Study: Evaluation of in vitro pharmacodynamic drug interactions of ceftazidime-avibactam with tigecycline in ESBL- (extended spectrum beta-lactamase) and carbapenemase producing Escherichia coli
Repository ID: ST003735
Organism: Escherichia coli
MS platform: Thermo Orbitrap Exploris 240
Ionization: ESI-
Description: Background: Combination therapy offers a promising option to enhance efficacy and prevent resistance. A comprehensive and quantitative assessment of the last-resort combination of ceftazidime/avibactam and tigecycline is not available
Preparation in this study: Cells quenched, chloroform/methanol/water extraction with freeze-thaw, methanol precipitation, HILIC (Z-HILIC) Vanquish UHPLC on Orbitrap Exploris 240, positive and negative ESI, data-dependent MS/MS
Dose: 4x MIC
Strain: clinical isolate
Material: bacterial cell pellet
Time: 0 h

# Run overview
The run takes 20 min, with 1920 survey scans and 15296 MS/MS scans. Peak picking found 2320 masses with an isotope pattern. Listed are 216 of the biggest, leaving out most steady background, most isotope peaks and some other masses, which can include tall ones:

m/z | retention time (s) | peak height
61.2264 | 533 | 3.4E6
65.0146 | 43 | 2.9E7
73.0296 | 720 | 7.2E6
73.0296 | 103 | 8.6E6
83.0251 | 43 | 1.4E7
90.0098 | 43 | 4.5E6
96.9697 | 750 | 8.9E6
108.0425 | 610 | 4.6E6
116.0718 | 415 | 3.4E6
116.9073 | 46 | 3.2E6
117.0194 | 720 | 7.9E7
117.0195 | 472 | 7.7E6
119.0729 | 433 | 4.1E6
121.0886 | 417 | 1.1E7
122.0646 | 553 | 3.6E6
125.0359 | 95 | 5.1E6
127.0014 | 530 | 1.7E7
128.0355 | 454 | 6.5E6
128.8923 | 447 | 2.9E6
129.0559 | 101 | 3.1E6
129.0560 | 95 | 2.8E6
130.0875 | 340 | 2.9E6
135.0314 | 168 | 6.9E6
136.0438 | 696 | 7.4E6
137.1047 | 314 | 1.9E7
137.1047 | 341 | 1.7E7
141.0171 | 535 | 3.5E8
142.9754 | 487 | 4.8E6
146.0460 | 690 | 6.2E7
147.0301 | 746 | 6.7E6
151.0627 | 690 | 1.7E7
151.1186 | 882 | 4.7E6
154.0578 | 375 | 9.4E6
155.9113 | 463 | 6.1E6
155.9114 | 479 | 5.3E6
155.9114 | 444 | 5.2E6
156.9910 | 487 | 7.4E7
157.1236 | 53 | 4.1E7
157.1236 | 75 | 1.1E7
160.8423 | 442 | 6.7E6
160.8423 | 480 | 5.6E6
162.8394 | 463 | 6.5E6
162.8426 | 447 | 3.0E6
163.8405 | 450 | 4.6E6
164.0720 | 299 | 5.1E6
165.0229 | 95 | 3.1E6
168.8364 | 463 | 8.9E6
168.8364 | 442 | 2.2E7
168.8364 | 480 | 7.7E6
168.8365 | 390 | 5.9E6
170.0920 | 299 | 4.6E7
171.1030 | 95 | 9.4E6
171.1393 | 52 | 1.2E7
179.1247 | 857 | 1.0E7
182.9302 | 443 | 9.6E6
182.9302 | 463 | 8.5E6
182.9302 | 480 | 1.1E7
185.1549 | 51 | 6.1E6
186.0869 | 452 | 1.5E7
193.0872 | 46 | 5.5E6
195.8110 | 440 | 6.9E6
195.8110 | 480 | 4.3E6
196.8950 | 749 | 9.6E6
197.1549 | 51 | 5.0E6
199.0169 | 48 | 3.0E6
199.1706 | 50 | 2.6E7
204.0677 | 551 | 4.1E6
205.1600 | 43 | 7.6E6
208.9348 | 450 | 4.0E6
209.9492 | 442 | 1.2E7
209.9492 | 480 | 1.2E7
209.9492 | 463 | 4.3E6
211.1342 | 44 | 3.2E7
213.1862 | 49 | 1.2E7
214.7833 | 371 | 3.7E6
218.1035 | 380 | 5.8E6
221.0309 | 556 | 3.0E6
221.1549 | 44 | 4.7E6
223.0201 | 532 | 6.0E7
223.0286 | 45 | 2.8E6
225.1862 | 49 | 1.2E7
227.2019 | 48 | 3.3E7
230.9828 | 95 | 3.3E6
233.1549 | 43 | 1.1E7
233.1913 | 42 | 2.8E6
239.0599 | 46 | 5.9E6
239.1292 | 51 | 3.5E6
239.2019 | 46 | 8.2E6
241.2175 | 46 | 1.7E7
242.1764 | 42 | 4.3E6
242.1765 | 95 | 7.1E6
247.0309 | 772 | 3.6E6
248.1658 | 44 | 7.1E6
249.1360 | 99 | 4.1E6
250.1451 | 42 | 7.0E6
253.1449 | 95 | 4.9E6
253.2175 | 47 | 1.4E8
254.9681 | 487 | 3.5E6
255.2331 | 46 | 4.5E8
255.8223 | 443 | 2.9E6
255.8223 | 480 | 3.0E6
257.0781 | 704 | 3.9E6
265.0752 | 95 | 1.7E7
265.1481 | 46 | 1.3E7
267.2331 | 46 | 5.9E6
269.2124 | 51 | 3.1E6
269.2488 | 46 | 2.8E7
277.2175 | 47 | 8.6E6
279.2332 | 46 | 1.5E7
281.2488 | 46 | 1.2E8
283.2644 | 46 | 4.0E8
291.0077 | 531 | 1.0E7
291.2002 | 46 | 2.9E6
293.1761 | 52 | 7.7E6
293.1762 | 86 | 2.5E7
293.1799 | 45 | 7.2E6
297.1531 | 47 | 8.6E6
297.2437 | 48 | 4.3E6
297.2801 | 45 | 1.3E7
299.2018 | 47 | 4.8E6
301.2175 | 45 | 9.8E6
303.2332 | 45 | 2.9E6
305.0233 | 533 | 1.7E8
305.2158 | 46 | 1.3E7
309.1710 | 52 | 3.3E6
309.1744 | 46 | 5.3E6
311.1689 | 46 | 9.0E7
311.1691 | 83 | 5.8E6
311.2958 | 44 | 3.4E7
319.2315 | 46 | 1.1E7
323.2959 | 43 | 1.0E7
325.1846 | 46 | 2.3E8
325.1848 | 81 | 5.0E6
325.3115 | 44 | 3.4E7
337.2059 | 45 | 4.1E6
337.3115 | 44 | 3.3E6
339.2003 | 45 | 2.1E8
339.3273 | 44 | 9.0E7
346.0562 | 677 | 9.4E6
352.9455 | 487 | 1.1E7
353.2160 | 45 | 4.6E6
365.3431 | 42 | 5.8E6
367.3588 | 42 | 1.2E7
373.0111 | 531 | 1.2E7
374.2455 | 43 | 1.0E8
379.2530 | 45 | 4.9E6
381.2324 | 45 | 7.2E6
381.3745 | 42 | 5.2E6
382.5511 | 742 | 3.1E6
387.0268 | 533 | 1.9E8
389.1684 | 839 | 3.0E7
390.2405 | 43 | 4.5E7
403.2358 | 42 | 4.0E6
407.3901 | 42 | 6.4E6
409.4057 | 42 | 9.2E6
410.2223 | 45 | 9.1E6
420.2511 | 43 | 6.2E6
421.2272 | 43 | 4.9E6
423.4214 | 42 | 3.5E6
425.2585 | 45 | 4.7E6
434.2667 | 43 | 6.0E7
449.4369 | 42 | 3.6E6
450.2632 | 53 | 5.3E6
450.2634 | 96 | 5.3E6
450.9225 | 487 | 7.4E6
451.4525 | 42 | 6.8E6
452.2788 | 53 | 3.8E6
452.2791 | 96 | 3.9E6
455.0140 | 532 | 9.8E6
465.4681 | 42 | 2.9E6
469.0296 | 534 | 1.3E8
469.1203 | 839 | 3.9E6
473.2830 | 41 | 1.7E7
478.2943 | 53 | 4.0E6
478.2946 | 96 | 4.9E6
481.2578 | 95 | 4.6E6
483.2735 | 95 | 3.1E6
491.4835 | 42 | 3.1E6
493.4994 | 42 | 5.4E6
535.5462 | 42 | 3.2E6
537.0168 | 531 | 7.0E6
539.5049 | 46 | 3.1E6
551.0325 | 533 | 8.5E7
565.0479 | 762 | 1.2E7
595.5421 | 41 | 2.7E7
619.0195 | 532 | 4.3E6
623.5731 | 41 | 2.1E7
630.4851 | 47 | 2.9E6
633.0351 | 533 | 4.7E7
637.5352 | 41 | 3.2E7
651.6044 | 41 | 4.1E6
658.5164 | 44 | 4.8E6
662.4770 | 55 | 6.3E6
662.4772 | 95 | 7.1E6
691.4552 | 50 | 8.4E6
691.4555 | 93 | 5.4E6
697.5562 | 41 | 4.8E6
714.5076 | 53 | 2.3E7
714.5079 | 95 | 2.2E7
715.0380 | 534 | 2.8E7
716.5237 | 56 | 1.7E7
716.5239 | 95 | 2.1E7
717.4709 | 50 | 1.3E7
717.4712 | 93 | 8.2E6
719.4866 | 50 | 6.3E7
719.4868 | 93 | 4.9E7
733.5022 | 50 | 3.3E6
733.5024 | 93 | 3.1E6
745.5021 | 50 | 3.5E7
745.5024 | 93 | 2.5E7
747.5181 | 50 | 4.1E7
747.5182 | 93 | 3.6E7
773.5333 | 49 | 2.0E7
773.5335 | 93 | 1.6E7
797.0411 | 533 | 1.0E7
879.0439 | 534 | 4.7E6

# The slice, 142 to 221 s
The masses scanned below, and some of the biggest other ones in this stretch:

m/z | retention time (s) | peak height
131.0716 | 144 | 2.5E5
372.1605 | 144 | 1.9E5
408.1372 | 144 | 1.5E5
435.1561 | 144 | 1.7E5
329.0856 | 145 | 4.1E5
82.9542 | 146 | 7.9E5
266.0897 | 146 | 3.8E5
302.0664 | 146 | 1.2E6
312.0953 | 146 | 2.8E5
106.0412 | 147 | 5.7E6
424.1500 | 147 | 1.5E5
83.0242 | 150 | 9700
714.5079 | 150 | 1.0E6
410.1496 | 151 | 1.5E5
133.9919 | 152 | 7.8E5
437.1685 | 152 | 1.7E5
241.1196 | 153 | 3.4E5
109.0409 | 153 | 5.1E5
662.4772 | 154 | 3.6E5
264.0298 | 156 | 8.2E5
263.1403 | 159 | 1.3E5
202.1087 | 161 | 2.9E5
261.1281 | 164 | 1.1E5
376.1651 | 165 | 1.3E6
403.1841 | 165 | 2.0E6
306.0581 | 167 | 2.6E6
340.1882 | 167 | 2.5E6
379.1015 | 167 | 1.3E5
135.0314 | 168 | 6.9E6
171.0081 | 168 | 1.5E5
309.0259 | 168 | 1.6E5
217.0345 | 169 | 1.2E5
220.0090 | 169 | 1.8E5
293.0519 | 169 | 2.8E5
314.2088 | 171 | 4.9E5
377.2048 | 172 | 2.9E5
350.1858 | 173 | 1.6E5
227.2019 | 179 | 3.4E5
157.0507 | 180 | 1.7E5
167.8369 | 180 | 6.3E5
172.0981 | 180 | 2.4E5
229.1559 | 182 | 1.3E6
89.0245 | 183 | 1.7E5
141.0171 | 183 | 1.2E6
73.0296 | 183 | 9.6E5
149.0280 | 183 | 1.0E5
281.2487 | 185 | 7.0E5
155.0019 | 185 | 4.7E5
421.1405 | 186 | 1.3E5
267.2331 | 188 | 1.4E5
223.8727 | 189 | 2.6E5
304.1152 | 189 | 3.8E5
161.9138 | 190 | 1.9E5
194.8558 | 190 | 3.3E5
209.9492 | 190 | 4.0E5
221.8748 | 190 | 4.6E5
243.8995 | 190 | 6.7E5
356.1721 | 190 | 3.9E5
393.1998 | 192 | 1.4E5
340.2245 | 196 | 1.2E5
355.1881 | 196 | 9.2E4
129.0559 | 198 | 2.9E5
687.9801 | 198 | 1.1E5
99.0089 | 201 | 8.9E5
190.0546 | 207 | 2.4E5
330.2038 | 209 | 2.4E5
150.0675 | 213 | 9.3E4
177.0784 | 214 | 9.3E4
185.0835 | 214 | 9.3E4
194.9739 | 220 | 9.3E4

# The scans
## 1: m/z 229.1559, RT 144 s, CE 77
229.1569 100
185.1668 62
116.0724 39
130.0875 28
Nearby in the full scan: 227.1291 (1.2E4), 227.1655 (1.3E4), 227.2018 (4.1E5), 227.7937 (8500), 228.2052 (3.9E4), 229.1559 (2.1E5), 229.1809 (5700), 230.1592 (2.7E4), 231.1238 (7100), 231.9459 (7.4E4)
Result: Likely formula C11H22N2O3 ([M-H]-, ion C11H21N2O3-).
Chance of each structure for C11H22N2O3 [M-H]-:
Valylleucine, CC(C)CC(NC(=O)C(N)C(C)C)C(=O)O, p=24%
ValylIsoleucine, CCC(C)C(NC(=O)C(N)C(C)C)C(=O)O, p=15%
Leucylvaline, CC(C)CC(N)C(=O)NC(C(=O)O)C(C)C, p=3%
other, p=58%
Peak formulas, by exact mass:
116.0724 C5H10NO2- loss of C6H11NO
130.0875 C6H12NO2- loss of C5H9NO
185.1668 C10H21N2O- loss of CO2
229.1569 precursor

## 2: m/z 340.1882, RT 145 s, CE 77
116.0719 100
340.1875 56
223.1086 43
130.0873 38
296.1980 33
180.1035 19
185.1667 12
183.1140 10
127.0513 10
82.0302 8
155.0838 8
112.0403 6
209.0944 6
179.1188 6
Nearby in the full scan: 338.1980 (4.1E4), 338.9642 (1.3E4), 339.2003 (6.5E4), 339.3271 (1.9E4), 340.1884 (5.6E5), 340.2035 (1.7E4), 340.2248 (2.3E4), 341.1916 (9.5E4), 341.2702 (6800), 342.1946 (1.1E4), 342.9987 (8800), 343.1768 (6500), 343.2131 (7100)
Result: The ion is C16H26N3O5-.
Peak formulas, by exact mass:
82.0302 C4H4NO-
112.0403 C5H6NO2-
116.0719 C5H10NO2-
127.0513 C5H7N2O2-
130.0873 C6H12NO2-
179.1188 C10H15N2O- loss of C6H11NO4
180.1035 C10H14NO2- loss of C6H12N2O3
183.1140 C9H15N2O2- loss of C7H11NO3
185.1667 C10H21N2O- loss of C6H5NO4
209.0944 C10H13N2O3- loss of C6H13NO2
223.1086 C11H15N2O3- loss of C5H11NO2
296.1980 C15H26N3O3- loss of CO2
340.1875 precursor

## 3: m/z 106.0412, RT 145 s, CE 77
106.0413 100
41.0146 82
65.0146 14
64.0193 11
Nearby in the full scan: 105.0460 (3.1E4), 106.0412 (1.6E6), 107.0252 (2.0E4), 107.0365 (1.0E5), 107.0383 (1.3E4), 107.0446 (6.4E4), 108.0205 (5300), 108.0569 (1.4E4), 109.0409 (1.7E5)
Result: The ion is C5H4N3-. Possibly formed in the source.
Peak formulas, by exact mass:
64.0193 C4H2N- loss of CH2N2
65.0146 C3HN2- loss of C2H3N
106.0413 precursor

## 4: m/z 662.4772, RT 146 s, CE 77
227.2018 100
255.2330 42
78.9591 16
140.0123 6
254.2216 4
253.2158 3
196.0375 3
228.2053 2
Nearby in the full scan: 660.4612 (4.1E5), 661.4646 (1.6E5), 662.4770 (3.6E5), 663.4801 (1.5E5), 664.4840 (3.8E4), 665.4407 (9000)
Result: PE 14:0_16:0, C35H70NO8P, [M-H]-; phosphatidylethanolamine by its class-specific fragments.
Peak formulas, by exact mass:
78.9591 O3P-
140.0123 C2H7NO4P-
227.2018 C14H27O2-
255.2330 C16H31O2-

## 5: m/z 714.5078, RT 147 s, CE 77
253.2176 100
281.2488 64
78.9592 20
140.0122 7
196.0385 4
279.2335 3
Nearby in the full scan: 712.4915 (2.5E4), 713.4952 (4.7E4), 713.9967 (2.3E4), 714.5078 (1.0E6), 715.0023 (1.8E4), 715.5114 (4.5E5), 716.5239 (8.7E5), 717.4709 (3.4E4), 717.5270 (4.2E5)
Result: PE 16:1_18:1, C39H74NO8P, [M-H]-; phosphatidylethanolamine by its class-specific fragments. Double-bond positions are not determined.
Peak formulas, by exact mass:
78.9592 O3P-
140.0122 C2H7NO4P-
253.2176 C16H29O2-
281.2488 C18H33O2-

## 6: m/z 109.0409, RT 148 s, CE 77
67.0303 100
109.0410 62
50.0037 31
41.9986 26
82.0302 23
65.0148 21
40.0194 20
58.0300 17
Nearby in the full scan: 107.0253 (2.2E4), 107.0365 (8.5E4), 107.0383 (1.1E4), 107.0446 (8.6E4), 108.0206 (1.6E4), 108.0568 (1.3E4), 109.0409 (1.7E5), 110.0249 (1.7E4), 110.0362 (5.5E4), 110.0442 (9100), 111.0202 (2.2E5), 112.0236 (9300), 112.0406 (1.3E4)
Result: Likely formula C5H6N2O ([M-H]-, ion C5H5N2O-).
Chance of each structure for C5H6N2O [M-H]-:
N-[(Z)-2-cyanoethenyl]acetamide, CC(=O)NC=CC#N, p=31%
N-(1-cyanoethenyl)acetamide, C=C(C#N)NC(C)=O, p=8%
other, p=61%
Peak formulas, by exact mass:
40.0194 C2H2N- loss of C3H3NO
41.9986 CNO- loss of C4H5N
50.0037 C3N- loss of C2H5NO
65.0148 C3HN2- loss of C2H4O
67.0303 C3H3N2- loss of C2H2O
82.0302 C4H4NO- loss of HCN
109.0410 precursor

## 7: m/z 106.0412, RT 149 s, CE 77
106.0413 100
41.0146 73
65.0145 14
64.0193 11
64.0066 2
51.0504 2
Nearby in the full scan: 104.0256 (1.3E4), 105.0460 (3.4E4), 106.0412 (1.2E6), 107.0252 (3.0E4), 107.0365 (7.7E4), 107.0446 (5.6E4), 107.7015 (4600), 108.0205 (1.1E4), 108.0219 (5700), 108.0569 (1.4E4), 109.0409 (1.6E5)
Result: The ion is C5H4N3-.
Peak formulas, by exact mass:
64.0193 C4H2N- loss of CH2N2
65.0145 C3HN2- loss of C2H3N
106.0413 precursor

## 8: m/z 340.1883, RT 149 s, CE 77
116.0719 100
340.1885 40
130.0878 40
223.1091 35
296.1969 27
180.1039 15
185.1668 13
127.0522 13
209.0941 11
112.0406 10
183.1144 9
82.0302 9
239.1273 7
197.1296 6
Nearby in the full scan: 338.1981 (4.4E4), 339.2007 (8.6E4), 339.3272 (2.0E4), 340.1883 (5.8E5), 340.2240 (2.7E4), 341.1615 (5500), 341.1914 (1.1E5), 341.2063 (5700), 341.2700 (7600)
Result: The ion is C16H26N3O5-.
Peak formulas, by exact mass:
82.0302 C4H4NO-
112.0406 C5H6NO2-
116.0719 C5H10NO2-
127.0522 C5H7N2O2-
130.0878 C6H12NO2-
180.1039 C10H14NO2- loss of C6H12N2O3
183.1144 C9H15N2O2- loss of C7H11NO3
185.1668 C10H21N2O- loss of C6H5NO4
197.1296 C10H17N2O2- loss of C6H9NO3
209.0941 C10H13N2O3- loss of C6H13NO2
223.1091 C11H15N2O3- loss of C5H11NO2
340.1885 precursor

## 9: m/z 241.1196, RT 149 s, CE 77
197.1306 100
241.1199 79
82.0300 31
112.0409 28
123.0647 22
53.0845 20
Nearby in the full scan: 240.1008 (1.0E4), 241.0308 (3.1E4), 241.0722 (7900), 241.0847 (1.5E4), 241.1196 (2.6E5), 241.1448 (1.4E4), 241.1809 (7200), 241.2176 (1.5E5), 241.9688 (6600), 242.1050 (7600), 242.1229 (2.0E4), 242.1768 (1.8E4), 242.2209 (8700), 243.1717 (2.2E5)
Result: Likely formula C11H18N2O4 ([M-H]-, ion C11H17N2O4-). Likely class: Carboxylic acids and derivatives.
Chance of each structure for C11H18N2O4 [M-H]-:
Pyroglutamylleucine, CC(C)CC(NC(=O)C1CCC(=O)N1)C(=O)O, p=12%
PyroglutamylIsoleucine, CCC(C)C(NC(=O)C1CCC(=O)N1)C(=O)O, p=4%
other, p=84%
Peak formulas, by exact mass:
82.0300 C4H4NO- loss of C7H13NO3
112.0409 C5H6NO2- loss of C6H11NO2
197.1306 C10H17N2O2- loss of CO2
241.1199 precursor

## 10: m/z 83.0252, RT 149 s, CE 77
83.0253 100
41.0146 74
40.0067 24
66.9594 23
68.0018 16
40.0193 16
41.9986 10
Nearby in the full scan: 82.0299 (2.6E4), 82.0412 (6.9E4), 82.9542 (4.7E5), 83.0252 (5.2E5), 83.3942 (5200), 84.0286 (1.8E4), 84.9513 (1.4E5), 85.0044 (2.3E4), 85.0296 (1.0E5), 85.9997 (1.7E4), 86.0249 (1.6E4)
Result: Likely formula C3H4N2O ([M-H]-, ion C3H3N2O-).
Chance of each structure for C3H4N2O [M-H]-:
N-cyanoacetamide, CC(=O)NC#N, p=43%
other, p=57%
Peak formulas, by exact mass:
40.0193 C2H2N- loss of HNCO
41.9986 CNO- loss of C2H3N
68.0018 C2N2O-•
83.0253 precursor

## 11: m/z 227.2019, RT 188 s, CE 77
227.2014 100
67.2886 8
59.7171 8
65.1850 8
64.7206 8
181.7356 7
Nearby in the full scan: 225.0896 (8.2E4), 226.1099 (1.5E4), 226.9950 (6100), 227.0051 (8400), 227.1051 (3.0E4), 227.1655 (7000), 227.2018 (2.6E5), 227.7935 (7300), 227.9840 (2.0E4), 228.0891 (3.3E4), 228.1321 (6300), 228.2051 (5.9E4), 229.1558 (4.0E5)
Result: The ion is C14H27O2-. A better scan would help confirm this.

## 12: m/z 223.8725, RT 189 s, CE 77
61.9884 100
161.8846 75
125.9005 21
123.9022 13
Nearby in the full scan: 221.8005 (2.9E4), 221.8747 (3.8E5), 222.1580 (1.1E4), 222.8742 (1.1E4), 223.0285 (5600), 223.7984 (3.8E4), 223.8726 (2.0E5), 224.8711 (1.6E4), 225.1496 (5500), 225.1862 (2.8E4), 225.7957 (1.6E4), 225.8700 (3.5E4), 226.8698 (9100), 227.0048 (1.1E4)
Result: Reads as inorganic or metal-containing ion.

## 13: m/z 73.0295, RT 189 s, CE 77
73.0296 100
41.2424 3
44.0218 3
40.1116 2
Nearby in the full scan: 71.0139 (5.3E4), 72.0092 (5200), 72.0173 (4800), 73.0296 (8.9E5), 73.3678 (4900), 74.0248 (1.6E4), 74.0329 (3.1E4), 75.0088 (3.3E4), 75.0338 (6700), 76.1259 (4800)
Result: Ion formula probably C3H5O2-. A better scan would help confirm this.

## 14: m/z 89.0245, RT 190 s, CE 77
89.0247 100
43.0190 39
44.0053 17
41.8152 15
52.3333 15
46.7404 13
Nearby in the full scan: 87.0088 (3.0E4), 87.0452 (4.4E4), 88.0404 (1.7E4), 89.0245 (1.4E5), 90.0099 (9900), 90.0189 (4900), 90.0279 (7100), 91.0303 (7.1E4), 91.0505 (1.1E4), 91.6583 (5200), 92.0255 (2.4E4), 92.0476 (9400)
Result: The ion is C3H5O3-. A better scan would help confirm this.

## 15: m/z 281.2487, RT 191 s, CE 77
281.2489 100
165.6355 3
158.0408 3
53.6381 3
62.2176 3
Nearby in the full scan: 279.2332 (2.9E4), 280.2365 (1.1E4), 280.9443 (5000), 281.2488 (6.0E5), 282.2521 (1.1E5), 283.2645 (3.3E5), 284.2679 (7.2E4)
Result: The ion is C18H33O2-. A better scan would help confirm this.

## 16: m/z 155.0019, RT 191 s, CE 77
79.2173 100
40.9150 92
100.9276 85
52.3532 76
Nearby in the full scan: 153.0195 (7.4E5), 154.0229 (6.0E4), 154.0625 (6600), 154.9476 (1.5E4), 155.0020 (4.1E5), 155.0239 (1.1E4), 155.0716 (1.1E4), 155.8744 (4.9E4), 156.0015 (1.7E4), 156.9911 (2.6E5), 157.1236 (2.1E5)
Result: Ion formula probably C3H7O5S-. A better scan would help confirm this. Much of the strong signal is not assigned to this ion.

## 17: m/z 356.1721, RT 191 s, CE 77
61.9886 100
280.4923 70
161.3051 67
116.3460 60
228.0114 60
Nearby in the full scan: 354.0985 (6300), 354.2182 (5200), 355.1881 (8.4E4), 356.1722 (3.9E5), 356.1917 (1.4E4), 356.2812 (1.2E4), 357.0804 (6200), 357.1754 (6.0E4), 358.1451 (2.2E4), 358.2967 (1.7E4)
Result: Ion formula probably C17H26NO7-. A better scan would help confirm this. Much of the strong signal is not assigned to this ion.

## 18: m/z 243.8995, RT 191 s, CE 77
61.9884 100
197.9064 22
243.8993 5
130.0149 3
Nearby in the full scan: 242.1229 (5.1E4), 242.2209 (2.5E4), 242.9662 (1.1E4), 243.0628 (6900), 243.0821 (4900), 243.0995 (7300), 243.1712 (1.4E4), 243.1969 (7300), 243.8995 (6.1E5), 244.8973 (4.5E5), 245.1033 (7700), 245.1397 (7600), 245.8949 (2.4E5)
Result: Reads as inorganic or metal-containing ion. A better scan would help confirm this.

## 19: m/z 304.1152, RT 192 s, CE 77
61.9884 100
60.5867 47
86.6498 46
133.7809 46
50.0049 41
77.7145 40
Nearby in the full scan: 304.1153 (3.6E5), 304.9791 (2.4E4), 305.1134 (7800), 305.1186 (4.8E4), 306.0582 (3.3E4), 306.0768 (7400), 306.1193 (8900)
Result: Ion formula probably C11H18N3O7-. Much of the strong signal is not assigned to this ion.

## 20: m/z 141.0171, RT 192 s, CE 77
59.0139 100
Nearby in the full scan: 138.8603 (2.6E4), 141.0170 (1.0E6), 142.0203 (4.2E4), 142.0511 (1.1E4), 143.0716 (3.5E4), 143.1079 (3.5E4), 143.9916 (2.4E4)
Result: Ion formula probably C4H6NaO4-. Another ion of the same compound would help confirm this.
Peak formulas, by exact mass:
59.0139 C2H3O2- loss of C2H3NaO2

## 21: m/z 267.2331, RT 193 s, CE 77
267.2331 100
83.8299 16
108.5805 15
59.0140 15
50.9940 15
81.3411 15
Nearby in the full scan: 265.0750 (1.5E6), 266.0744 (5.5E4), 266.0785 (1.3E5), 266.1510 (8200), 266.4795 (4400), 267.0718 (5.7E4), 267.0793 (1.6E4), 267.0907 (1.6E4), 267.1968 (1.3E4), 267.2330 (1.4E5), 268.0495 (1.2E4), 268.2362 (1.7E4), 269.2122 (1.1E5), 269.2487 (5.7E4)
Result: The ion is C17H31O2-. A better scan would help confirm this.

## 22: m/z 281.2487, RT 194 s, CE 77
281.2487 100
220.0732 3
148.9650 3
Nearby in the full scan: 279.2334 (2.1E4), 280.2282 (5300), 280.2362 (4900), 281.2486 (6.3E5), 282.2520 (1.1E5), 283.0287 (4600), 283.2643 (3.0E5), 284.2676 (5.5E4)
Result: The ion is C18H33O2-. A better scan would help confirm this.

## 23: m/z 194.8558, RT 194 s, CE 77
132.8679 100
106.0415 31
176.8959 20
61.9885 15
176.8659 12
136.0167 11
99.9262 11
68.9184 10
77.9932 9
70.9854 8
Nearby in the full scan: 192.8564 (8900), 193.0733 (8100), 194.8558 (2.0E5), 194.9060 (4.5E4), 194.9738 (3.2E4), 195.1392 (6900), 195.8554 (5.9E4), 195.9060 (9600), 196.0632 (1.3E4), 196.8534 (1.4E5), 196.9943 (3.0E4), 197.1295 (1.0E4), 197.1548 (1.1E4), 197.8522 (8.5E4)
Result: Reads as inorganic or metal-containing ion.

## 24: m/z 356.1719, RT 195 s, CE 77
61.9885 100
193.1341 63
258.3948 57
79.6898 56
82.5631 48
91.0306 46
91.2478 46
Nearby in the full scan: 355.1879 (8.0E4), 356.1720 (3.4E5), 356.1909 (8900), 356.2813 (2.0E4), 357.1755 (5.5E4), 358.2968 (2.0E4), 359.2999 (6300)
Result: Ion formula probably C17H26NO7-. A better scan would help confirm this. Much of the strong signal is not assigned to this ion.

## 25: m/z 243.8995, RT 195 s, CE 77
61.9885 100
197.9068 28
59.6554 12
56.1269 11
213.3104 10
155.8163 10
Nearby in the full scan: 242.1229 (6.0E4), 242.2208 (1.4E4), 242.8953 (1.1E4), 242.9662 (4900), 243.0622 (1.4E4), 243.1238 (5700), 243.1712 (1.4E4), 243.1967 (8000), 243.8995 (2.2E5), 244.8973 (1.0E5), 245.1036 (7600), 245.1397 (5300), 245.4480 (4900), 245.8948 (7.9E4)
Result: Reads as inorganic or metal-containing ion. A better scan would help confirm this.

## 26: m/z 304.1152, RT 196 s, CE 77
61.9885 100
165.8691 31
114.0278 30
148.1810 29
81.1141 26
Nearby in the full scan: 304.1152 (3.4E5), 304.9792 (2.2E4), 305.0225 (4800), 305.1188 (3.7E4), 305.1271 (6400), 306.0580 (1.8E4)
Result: Ion formula probably C11H18N3O7-. Much of the strong signal is not assigned to this ion.

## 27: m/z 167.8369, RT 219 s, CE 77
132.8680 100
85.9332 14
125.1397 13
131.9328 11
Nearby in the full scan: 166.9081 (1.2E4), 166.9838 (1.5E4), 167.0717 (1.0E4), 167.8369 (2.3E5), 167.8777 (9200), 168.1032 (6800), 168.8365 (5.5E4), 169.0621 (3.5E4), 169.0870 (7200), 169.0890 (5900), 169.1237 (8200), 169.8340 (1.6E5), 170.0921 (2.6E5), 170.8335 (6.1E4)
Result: Reads as inorganic or metal-containing ion.

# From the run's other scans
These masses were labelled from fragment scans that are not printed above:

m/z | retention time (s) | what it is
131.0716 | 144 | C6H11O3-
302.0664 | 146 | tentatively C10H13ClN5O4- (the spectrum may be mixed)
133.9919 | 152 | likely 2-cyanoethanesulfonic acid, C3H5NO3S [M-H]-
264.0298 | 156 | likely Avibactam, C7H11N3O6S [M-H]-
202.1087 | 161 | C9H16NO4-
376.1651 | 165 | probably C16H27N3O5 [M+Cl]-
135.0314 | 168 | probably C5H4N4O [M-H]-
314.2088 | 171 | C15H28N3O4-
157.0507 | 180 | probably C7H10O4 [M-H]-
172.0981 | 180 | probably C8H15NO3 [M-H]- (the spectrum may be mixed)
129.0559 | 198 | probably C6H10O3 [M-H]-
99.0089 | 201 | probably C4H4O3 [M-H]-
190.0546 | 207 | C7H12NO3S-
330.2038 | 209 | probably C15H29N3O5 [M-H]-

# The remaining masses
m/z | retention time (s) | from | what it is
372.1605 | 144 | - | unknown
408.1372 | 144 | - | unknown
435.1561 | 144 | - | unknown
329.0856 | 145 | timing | probably [M+NO3]- of the molecule that gives 302.0664 (tentatively C10H13N5O4)
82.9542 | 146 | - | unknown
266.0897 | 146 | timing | probably [M-H]- of the molecule that gives 302.0664 (tentatively C10H13N5O4)
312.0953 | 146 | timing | probably [M+HCOO]- of the molecule that gives 302.0664 (tentatively C10H13N5O4)
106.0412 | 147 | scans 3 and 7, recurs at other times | C5H4N3- (perhaps background, or a peak's tail)
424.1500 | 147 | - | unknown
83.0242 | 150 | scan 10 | probably C3H4N2O [M-H]-
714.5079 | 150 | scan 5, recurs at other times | PE 16:1_18:1, C39H74NO8P [M-H]- (perhaps background, or a peak's tail)
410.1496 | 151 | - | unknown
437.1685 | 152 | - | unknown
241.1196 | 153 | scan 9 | probably C11H18N2O4 [M-H]-
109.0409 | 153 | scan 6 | probably C5H6N2O [M-H]-
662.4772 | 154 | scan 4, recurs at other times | PE 14:0_16:0, C35H70NO8P [M-H]- (perhaps background, or a peak's tail)
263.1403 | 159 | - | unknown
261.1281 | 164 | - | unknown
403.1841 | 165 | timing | probably [M+NO3]- of the molecule that gives 376.1651 (C16H27N3O5)
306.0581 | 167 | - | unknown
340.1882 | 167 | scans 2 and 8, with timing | probably [M-H]- of the molecule that gives 376.1651 (C16H27N3O5)
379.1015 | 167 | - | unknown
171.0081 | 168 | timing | probably [M+Cl]- of the molecule that gives 135.0314 (C5H4N4O)
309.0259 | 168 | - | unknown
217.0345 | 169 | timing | probably [M-H+CH3COONa]- of the molecule that gives 135.0314 (C5H4N4O)
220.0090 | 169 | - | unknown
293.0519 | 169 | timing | probably [2M+Na-2H]- of the molecule that gives 135.0314 (C5H4N4O)
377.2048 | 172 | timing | probably [M+NO3]- of the molecule that gives 314.2088 (C15H29N3O4)
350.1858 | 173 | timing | probably [M+Cl]- of the molecule that gives 314.2088 (C15H29N3O4)
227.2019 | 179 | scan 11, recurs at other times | probably C14H27O2- (perhaps background, or a peak's tail)
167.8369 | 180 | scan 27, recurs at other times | probably an inorganic or metal-containing ion (perhaps background, or a peak's tail)
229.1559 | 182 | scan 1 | probably C11H22N2O3 [M-H]-
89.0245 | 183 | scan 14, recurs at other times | probably C3H5O3- (perhaps background, or a peak's tail)
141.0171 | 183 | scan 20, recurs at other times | tentatively C4H6NaO4- (perhaps background, or a peak's tail)
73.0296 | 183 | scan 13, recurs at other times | tentatively C3H5O2- (perhaps background, or a peak's tail)
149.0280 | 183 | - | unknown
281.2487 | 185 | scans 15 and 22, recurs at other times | probably C18H33O2- (perhaps background, or a peak's tail)
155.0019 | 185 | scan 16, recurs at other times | tentatively C3H7O5S- (the spectrum may be mixed) (perhaps background, or a peak's tail)
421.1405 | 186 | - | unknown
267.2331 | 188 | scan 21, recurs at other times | probably C17H31O2- (perhaps background, or a peak's tail)
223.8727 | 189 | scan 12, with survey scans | probably an isotope peak of 221.8748
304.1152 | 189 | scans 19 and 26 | tentatively C11H18N3O7- (the spectrum may be mixed)
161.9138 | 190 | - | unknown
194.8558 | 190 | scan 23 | probably an inorganic or metal-containing ion
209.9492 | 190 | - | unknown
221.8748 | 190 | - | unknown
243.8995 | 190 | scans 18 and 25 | probably an inorganic or metal-containing ion
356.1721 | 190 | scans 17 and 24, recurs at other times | tentatively C17H26NO7- (the spectrum may be mixed) (perhaps background, or a peak's tail)
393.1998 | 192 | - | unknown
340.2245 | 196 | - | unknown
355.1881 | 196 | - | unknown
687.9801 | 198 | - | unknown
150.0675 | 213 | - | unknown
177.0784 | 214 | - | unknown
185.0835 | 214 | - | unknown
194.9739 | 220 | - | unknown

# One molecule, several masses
- At 146 s, 4 masses probably come from one molecule, C10H13N5O4: 302.0664 [M+Cl]-, 266.0897 [M-H]-, 312.0953 [M+HCOO]- and 329.0856 [M+NO3]-.
- At 165 s, 3 masses probably come from one molecule, C16H27N3O5: 376.1651 [M+Cl]-, 340.1882 [M-H]- and 403.1841 [M+NO3]-.
- At 168 s, 4 masses probably come from one molecule, C5H4N4O: 135.0314 [M-H]-, 171.0081 [M+Cl]-, 217.0345 [M-H+CH3COONa]- and 293.0519 [2M+Na-2H]-.
- At 171 s, 3 masses probably come from one molecule, C15H29N3O4: 314.2088 [M-H]-, 350.1858 [M+Cl]- and 377.2048 [M+NO3]-.